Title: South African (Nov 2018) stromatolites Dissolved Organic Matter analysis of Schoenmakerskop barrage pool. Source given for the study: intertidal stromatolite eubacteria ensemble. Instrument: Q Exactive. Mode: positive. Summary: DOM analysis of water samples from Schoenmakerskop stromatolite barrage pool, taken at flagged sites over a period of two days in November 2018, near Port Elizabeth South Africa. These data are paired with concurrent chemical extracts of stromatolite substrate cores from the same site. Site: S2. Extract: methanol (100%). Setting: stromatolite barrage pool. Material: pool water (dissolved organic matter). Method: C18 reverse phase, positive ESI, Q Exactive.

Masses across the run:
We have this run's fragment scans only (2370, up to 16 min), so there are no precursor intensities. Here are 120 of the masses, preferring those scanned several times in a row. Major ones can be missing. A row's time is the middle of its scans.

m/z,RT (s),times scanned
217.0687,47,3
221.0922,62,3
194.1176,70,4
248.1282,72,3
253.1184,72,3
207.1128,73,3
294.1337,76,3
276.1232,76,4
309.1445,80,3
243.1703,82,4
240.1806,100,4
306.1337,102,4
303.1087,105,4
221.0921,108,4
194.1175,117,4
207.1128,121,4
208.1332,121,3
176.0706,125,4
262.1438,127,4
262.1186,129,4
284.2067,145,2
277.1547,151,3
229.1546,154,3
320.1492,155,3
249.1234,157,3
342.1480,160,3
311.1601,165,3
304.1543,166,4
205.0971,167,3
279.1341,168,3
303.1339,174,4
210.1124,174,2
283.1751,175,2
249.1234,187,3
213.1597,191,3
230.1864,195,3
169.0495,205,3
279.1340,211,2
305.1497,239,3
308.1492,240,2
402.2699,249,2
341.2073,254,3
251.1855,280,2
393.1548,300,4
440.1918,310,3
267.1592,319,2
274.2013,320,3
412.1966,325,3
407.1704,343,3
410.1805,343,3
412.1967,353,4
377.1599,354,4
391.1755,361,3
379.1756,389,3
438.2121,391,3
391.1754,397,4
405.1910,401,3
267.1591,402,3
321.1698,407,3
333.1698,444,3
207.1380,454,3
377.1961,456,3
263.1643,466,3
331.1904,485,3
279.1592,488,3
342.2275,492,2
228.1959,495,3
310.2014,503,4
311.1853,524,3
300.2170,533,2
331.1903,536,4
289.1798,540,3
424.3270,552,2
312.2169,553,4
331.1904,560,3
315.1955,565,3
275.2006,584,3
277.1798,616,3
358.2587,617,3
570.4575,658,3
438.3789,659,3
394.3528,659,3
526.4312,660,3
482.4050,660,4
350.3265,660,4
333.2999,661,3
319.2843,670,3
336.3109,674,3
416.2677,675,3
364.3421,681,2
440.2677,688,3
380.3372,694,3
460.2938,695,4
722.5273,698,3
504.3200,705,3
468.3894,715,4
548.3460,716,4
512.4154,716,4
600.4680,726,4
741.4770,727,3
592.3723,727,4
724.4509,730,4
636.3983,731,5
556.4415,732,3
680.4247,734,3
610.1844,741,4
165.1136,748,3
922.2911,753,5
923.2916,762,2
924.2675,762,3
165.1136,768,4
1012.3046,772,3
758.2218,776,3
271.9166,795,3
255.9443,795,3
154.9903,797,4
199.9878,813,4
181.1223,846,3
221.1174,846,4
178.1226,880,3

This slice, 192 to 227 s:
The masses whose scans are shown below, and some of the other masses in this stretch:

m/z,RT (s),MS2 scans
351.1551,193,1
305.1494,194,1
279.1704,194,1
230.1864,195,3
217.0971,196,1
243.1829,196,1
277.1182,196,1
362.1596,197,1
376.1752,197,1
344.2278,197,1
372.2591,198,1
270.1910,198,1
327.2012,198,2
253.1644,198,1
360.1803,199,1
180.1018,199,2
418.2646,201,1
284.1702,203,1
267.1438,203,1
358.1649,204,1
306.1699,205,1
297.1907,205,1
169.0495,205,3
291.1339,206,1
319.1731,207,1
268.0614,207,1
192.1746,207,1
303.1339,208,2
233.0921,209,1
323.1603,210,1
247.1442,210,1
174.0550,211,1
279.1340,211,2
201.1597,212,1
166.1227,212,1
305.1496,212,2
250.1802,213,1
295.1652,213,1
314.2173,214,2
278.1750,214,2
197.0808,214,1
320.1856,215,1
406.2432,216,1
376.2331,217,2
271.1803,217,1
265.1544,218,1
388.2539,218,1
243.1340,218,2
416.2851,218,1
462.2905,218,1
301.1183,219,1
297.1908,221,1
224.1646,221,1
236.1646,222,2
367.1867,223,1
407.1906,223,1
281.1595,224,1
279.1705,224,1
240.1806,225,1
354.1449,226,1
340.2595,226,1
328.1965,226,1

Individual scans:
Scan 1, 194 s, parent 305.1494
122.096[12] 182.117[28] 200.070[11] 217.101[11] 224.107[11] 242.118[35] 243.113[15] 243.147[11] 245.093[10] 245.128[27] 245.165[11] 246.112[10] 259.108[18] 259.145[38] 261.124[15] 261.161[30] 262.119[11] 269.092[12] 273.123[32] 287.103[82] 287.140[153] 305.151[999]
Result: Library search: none. Formula: undetermined. Precursor loses H2O to 287.140, CH4O to 273.123, CH2O2 to 259.145, C2H4O2 to 245.128. By mass alone: 122.096 C8H12N+.

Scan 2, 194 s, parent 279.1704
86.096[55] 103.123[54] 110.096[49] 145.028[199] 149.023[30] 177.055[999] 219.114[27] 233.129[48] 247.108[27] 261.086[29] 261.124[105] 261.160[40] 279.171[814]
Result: Tentatively Feruloylcadaverine, COc1cc(C=CC(=O)NCCCCCN)ccc1O (C15H22N2O3, [M+H]+). Class: Cinnamic acids and derivatives.
Ranked candidates for C15H22N2O3 [M+H]+:
  Feruloylcadaverine, COc1cc(C=CC(=O)NCCCCCN)ccc1O (0.63)
  something else (0.37)
Annotated peaks:
  279.171: C15H23N2O3+ precursor
  261.160: C15H21N2O2+ (loss of H2O)
  177.055: C10H9O3+
  145.028: C9H5O2+
  110.096: C7H12N+
  103.123: C5H15N2+
  86.096: C5H12N+

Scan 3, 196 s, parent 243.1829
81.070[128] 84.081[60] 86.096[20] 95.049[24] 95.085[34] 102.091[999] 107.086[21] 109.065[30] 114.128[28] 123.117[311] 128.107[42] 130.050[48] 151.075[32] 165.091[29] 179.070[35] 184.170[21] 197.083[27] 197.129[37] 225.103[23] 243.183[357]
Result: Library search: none. Formula: undetermined. By mass alone: 123.117 C9H15+, 102.091 C5H12NO+, 84.081 C5H10N+, 81.070 C6H9+.

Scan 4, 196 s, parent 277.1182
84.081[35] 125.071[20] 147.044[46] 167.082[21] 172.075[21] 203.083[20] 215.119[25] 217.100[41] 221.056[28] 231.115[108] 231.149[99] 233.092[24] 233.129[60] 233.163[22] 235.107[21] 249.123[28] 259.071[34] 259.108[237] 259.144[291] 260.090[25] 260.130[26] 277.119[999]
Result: Composition C14H17N2O4+; not identified further.

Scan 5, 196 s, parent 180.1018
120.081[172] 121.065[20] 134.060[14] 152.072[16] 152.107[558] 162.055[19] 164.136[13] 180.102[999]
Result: Composition C10H14NO2+; not identified further. Class: Pyridines and derivatives.
Annotated peaks:
  180.102: C10H14NO2+ precursor
  152.107: C9H14NO+ (loss of CO)
  120.081: C8H10N+ (loss of C2H4O2)

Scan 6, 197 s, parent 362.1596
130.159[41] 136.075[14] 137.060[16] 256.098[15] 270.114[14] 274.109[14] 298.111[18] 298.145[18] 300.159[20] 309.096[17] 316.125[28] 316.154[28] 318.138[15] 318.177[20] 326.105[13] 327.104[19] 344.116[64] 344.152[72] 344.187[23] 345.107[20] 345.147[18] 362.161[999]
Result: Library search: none. Formula: undetermined. Precursor loses CH2O2 to 316.154. By mass alone: 137.060 C8H9O2+, 136.075 C8H10NO+, 130.159 C8H20N+.

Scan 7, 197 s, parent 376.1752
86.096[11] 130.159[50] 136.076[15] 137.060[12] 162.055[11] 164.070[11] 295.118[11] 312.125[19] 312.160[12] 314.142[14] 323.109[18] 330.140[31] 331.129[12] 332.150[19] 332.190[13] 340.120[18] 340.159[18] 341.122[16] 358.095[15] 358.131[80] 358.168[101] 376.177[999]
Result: Tentative composition C20H26NO6+.

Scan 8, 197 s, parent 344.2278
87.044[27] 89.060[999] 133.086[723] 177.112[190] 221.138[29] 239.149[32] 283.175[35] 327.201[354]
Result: Likely heptaethylene glycol, OCCOCCOCCOCCOCCOCCOCCO (C14H30O8, [M+NH4]+). Class: Organooxygen compounds.
Ranked candidates for C14H30O8 [M+NH4]+:
  heptaethylene glycol, OCCOCCOCCOCCOCCOCCOCCO (0.80)
  something else (0.20)
Annotated peaks:
  327.201: C14H31O8+ (loss of NH3)
  177.112: C8H17O4+ (*CCOCCOCCOCCO)
  133.086: C6H13O3+ (*CCOCCOCCO)
  89.060: C4H9O2+ (*CCOCCO)

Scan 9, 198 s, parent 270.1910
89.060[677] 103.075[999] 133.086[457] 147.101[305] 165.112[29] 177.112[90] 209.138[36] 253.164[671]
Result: 2,5,8,11,14-Pentaoxahexadecan-16-ol, COCCOCCOCCOCCOCCO; C11H24O6, [M+NH4]+. No standard was run. Class: Organooxygen compounds.
Ranked candidates for C11H24O6 [M+NH4]+:
  2,5,8,11,14-Pentaoxahexadecan-16-ol, COCCOCCOCCOCCOCCO (0.95)
  something else (0.05)
Annotated peaks:
  253.164: C11H25O6+ (loss of NH3)
  177.112: C8H17O4+
  147.101: C7H15O3+ (*CCOCCOCCOC)
  133.086: C6H13O3+
  103.075: C5H11O2+ (*CCOCCOC)
  89.060: C4H9O2+

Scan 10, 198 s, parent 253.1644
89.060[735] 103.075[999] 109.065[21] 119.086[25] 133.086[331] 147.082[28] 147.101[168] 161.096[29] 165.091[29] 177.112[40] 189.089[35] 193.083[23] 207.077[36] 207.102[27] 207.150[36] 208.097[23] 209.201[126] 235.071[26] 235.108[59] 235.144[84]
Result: Elutes with scan 9, and together they fit one molecule, C11H24O6, as [M+NH4]+ there and [M+H]+ here. From this scan alone: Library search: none. Formula candidates: C11H25O6+ 0.81. The first would be C11H24O6 as [M+H]+. If C11H25O6+: assigned product ions: 147.101 C7H15O3+, 133.086 C6H13O3+, 103.075 C5H11O2+, 89.060 C4H9O2+.

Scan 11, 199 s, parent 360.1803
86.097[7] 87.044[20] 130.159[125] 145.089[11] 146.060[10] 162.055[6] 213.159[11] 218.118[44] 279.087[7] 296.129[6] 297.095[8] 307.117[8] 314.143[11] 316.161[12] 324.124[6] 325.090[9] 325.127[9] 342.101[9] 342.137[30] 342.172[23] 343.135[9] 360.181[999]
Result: Tentative composition C20H26NO5+.
Annotated peaks:
  360.181: C20H26NO5+ precursor
  296.129: C18H18NO3+
  218.118: C13H16NO2+
  162.055: C9H8NO2+
  146.060: C9H8NO+
  130.159: C8H20N+
  87.044: C4H7O2+
  86.097: C5H12N+

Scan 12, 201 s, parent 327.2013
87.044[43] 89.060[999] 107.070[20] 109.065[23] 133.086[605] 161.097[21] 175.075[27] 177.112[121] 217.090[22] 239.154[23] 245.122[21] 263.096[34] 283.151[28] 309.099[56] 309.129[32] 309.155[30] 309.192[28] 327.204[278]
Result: Appears at about the same time as scan 8, and the two masses fit one molecule, C14H30O8, as [M+NH4]+ there and [M+H]+ here. [M+H]+ of C14H30O8; a weak lead is heptaethylene glycol, OCCOCCOCCOCCOCCOCCOCCO or something close to it.
Ranked candidates for C14H30O8 [M+H]+:
  heptaethylene glycol, OCCOCCOCCOCCOCCOCCOCCO (0.14)
  something else (0.86)
Annotated peaks:
  327.204: C14H31O8+ precursor
  177.112: C8H17O4+
  133.086: C6H13O3+
  89.060: C4H9O2+
  87.044: C4H7O2+

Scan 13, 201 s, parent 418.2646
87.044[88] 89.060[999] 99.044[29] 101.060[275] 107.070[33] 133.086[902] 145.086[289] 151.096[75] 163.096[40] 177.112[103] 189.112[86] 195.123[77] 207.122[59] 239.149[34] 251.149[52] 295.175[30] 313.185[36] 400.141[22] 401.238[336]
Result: C17H40NO10+; most likely C17H36O10 as [M+NH4]+. No structure assigned. Class: Glycerolipids.
Ranked candidates for C17H36O10 [M+NH4]+:
  OCCOCCOCCOCCOCCOCC(O)COCCOCCO (in silico) (0.08)
  OCCOCCOCCOCCOCC(O)COCCOCCOCCO (in silico) (0.07)
  something else (0.85)
Annotated peaks:
  401.238: C17H37O10+ (loss of NH3)
  207.122: C9H19O5+
  195.123: C8H19O5+
  189.112: C9H17O4+
  177.112: C8H17O4+
  163.096: C7H15O4+
  151.096: C6H15O4+
  145.086: C7H13O3+
  133.086: C6H13O3+
  101.060: C5H9O2+
  89.060: C4H9O2+
  87.044: C4H7O2+

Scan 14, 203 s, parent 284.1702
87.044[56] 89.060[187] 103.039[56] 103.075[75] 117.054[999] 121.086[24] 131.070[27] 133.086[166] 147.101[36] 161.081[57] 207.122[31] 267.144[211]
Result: Tentatively COC(=O)COCCOCCOCCOCCO (C11H22O7, [M+NH4]+). Class: Carboxylic acids and derivatives.
Ranked candidates for C11H22O7 [M+NH4]+:
  COC(=O)COCCOCCOCCOCCO (0.69)
  something else (0.31)
Annotated peaks:
  267.144: C11H23O7+ (loss of NH3)
  133.086: C6H13O3+
  117.054: C5H9O3+
  103.075: C5H11O2+
  103.039: C4H7O3+
  89.060: C4H9O2+
  87.044: C4H7O2+

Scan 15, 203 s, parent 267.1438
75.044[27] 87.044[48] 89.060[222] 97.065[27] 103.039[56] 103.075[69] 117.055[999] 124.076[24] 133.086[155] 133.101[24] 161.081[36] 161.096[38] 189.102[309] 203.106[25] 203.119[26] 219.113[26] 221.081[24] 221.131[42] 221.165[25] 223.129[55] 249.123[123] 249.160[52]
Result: Elutes with scan 14, and the two masses fit one molecule, C11H22O7, as [M+NH4]+ there and [M+H]+ here. The ion is then C11H23O7+.
Annotated peaks:
  133.086: C6H13O3+
  117.055: C5H9O3+
  103.075: C5H11O2+
  103.039: C4H7O3+
  89.060: C4H9O2+
  87.044: C4H7O2+

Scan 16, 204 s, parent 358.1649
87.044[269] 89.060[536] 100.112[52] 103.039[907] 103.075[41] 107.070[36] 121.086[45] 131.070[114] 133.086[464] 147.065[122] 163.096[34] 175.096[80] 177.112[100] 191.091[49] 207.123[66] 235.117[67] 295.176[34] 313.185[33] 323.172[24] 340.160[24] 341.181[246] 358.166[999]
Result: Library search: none. Formula candidates: C20H24NO5+ 0.66. If C20H24NO5+: assigned ions: 191.091 C8H15O5+, 175.096 C8H15O4+, 147.065 C6H11O4+, 131.070 C6H11O3+, 103.075 C5H11O2+, 103.039 C4H7O3+, 100.112 C6H14N+, 87.044 C4H7O2+.

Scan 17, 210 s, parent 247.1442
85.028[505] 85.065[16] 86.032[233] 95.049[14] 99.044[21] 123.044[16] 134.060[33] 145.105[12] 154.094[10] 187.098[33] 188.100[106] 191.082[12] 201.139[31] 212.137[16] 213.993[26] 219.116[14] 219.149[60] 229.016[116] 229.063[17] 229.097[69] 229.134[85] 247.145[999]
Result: Composition C14H19N2O2+; not identified further. A better scan would help confirm this.
Annotated peaks:
  247.145: C14H19N2O2+ precursor
  229.134: C14H17N2O+ (loss of H2O)
  219.149: C13H19N2O+ (loss of CO)
  201.139: C13H17N2+ (loss of CH2O2)
  134.060: C8H8NO+
  99.044: C5H7O2+
  85.028: C4H5O2+

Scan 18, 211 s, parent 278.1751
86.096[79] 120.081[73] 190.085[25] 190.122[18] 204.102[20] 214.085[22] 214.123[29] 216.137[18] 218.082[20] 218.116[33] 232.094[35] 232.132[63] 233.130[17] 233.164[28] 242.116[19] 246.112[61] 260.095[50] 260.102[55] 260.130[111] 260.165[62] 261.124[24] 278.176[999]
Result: Tentative composition C16H24NO3+.

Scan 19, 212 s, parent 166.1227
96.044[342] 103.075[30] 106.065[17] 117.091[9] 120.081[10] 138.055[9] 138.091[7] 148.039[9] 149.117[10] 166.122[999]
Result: Composition C10H16NO+; not identified further.
Annotated peaks:
  166.122: C10H16NO+ precursor
  106.065: C7H8N+ (loss of C3H8O)
  96.044: C5H6NO+ (loss of C5H10)

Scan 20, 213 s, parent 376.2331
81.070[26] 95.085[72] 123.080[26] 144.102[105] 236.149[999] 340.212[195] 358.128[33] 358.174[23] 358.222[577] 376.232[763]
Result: A weak lead: LDGTS 8:1;O, C18H33NO7, [M+H]+.
Annotated peaks:
  376.232: C18H34NO7+ precursor
  358.222: C18H32NO6+ (loss of H2O)
  340.212: C18H30NO5+ (loss of 2 H2O)
  236.149: C10H22NO5+
  144.102: C7H14NO2+
  95.085: C7H11+

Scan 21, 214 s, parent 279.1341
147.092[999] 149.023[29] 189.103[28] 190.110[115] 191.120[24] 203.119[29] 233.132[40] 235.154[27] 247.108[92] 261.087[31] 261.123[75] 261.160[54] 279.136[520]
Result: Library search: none. Formula candidates: C14H19N2O4+ 0.95. The first would be C14H18N2O4 as [M+H]+. If C14H19N2O4+: fragment formulas: 261.123 C14H17N2O3+, 247.108 C13H15N2O3+, 147.092 C9H11N2+. Precursor loses C5H8O4 to 147.092.

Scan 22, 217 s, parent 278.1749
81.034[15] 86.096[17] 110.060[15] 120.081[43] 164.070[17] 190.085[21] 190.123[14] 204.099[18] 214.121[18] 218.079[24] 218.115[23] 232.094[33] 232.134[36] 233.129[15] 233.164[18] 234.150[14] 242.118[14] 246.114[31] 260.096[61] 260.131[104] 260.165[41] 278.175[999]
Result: Tentative composition C16H24NO3+.

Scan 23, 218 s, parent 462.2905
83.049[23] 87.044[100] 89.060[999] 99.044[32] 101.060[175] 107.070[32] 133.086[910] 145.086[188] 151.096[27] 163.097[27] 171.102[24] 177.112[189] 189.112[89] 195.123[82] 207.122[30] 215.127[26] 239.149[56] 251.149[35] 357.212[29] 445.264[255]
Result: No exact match. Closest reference: undecaethylene glycol, OCCOCCOCCOCCOCCOCCOCCOCCOCCOCCOCCO ([M+NH4]+ 520.3328), shifted by -58.0419 (-C3H6O). Likely C19H40O11, observed as [M+NH4]+. The link is tentative.
Annotated peaks:
  445.264: C19H41O11+ (loss of NH3)
  177.112: C8H17O4+
  163.097: C7H15O4+
  133.086: C6H13O3+
  89.060: C4H9O2+
  87.044: C4H7O2+

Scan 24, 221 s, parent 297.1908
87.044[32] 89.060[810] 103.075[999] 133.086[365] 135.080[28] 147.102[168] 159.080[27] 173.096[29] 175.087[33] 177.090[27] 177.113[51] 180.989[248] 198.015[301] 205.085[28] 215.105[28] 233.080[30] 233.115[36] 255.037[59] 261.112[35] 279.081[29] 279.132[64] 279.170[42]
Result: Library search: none. Formula candidates: C13H29O7+ 0.59. The first would be C13H28O7 as [M+H]+. If C13H29O7+: fragment formulas: 177.113 C8H17O4+, 147.102 C7H15O3+, 133.086 C6H13O3+, 103.075 C5H11O2+, 89.060 C4H9O2+.

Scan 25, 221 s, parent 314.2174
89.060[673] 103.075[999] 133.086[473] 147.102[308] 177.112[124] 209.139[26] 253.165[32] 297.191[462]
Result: Likely hexaethylene glycol monomethyl ether, COCCOCCOCCOCCOCCOCCO (C13H28O7, [M+NH4]+). Class: Organooxygen compounds.
Ranked candidates for C13H28O7 [M+NH4]+:
  hexaethylene glycol monomethyl ether, COCCOCCOCCOCCOCCOCCO (0.80)
  something else (0.20)
Annotated peaks:
  297.191: C13H29O7+ (loss of NH3)
  147.102: C7H15O3+ (*CCOCCOCCOC)
  133.086: C6H13O3+
  103.075: C5H11O2+ (*CCOCCOC)
  89.060: C4H9O2+

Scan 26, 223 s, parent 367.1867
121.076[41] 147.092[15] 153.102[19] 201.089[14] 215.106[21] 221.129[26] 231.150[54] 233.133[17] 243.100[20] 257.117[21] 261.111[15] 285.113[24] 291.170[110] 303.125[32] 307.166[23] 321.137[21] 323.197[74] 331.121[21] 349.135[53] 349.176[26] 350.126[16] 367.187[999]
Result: Tentative composition C18H27N2O6+. Another ion of the same compound would help confirm this.
Annotated peaks:
  367.187: C18H27N2O6+ precursor
  349.176: C18H25N2O5+ (loss of H2O)
  323.197: C17H27N2O4+ (loss of CO2)
  307.166: C16H23N2O4+ (loss of C2H4O2)
  291.170: C16H23N2O3+ (loss of C2H4O3)
  285.113: C17H17O4+
  257.117: C16H17O3+
  243.100: C15H15O3+
  231.150: C14H19N2O+
  221.129: C12H17N2O2+
  215.106: C14H15O2+
  153.102: C8H13N2O+
  147.092: C9H11N2+
  121.076: C7H9N2+

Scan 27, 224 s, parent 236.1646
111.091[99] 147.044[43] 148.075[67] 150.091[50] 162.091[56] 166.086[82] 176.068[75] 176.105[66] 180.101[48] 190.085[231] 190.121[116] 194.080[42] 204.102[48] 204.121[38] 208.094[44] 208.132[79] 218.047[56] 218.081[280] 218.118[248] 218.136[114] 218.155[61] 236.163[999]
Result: Tentative composition C14H22NO2+.

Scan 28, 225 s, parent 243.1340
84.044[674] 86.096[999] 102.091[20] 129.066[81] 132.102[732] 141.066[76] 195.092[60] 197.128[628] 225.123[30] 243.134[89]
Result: C11H19N2O4+; most likely C11H18N2O4 as [M+H]+. No structure assigned. Class: Carboxylic acids and derivatives.
Ranked candidates for C11H18N2O4 [M+H]+:
  3-(5-butan-2-yl-3,6-dioxopiperazin-2-yl)propanoic acid, CCC(C)C1NC(=O)C(CCC(=O)O)NC1=O (0.04)
  PyroglutamylIsoleucine, CCC(C)C(NC(=O)C1CCC(=O)N1)C(=O)O (0.04)
  Pyroglutamylleucine, CC(C)CC(NC(=O)C1CCC(=O)N1)C(=O)O (0.04)
  something else (0.88)
Annotated peaks:
  243.134: C11H19N2O4+ precursor
  197.128: C10H17N2O2+ (loss of CH2O2)
  141.066: C6H9N2O2+
  132.102: C6H14NO2+
  129.066: C5H9N2O2+
  86.096: C5H12N+
  84.044: C4H6NO+

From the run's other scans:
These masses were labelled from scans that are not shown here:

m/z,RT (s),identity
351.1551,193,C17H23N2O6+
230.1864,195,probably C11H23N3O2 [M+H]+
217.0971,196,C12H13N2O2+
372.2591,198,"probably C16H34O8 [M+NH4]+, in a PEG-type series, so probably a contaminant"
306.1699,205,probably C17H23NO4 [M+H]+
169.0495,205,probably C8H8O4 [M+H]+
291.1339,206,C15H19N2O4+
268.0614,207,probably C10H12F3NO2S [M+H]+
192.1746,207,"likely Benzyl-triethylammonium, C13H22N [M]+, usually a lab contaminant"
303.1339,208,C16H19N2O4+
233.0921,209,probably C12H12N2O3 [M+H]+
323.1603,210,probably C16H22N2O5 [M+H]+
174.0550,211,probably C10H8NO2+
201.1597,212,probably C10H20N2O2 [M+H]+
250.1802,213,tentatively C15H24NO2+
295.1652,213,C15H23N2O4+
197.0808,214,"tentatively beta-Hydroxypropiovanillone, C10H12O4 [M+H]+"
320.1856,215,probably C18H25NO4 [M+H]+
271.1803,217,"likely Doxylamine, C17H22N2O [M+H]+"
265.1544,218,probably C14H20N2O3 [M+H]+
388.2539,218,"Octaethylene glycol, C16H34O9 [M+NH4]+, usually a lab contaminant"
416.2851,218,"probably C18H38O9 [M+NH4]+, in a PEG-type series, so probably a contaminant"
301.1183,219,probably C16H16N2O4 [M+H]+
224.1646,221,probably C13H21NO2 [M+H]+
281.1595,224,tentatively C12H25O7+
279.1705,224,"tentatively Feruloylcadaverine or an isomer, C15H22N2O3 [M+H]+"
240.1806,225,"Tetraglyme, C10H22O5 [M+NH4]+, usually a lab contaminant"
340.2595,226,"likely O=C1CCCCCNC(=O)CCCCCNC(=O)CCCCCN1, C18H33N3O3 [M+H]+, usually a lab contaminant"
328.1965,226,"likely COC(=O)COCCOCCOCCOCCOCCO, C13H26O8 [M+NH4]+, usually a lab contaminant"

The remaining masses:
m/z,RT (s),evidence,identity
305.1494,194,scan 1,not assigned
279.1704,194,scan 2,"tentatively Feruloylcadaverine, C15H22N2O3 [M+H]+"
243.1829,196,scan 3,not assigned
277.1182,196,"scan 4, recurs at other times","probably C14H17N2O4+ (perhaps background, or a peak's tail)"
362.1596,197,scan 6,not assigned
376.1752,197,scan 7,tentatively C20H26NO6+
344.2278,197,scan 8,"likely heptaethylene glycol, C14H30O8 [M+NH4]+, usually a lab contaminant"
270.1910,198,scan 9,"2,5,8,11,14-Pentaoxahexadecan-16-ol, C11H24O6 [M+NH4]+, usually a lab contaminant"
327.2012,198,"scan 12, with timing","probably [M+H]+ of the molecule that gives 344.2278 (likely heptaethylene glycol), usually a lab contaminant"
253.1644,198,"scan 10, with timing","probably [M+H]+ of the molecule that gives 270.1910 (2,5,8,11,14-Pentaoxahexadecan-16-ol), usually a lab contaminant"
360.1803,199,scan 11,tentatively C20H26NO5+
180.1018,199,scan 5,C10H14NO2+
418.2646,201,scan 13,"probably C17H36O10 [M+NH4]+, in a PEG-type series, so probably a contaminant"
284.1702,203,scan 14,"tentatively COC(=O)COCCOCCOCCOCCO, C11H22O7 [M+NH4]+, usually a lab contaminant"
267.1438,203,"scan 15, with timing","probably [M+H]+ of the molecule that gives 284.1702 (tentatively COC(=O)COCCOCCOCCOCCO), usually a lab contaminant"
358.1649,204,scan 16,not assigned
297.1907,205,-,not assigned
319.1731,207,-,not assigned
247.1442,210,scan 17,probably C14H19N2O2+
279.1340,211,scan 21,not assigned
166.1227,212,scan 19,C10H16NO+
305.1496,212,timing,probably [M+H-H2O]+ of the molecule that gives 323.1603 (C16H22N2O5)
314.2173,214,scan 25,"likely hexaethylene glycol monomethyl ether, C13H28O7 [M+NH4]+, usually a lab contaminant"
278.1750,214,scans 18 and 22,tentatively C16H24NO3+
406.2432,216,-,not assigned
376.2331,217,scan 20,"tentatively LDGTS 8:1;O, C18H33NO7 [M+H]+"
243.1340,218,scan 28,probably C11H18N2O4 [M+H]+
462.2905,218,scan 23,"probably C19H40O11 [M+NH4]+, in a PEG-type series, so probably a contaminant"
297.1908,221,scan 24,not assigned
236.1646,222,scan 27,tentatively C14H22NO2+
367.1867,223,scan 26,tentatively C18H27N2O6+
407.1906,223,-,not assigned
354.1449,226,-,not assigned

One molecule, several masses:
- At 197 s, 2 masses probably come from one molecule, likely heptaethylene glycol (C14H30O8), usually a lab contaminant: 344.2278 [M+NH4]+ and 327.2012 [M+H]+.
- At 198 s, 2 masses probably come from one molecule, 2,5,8,11,14-Pentaoxahexadecan-16-ol (C11H24O6), usually a lab contaminant: 270.1910 [M+NH4]+ and 253.1644 [M+H]+.
- At 203 s, 2 masses probably come from one molecule, tentatively COC(=O)COCCOCCOCCOCCO (C11H22O7), usually a lab contaminant: 284.1702 [M+NH4]+ and 267.1438 [M+H]+.
- At 210 s, 2 masses probably come from one molecule, C16H22N2O5: 323.1603 [M+H]+ and 305.1496 [M+H-H2O]+.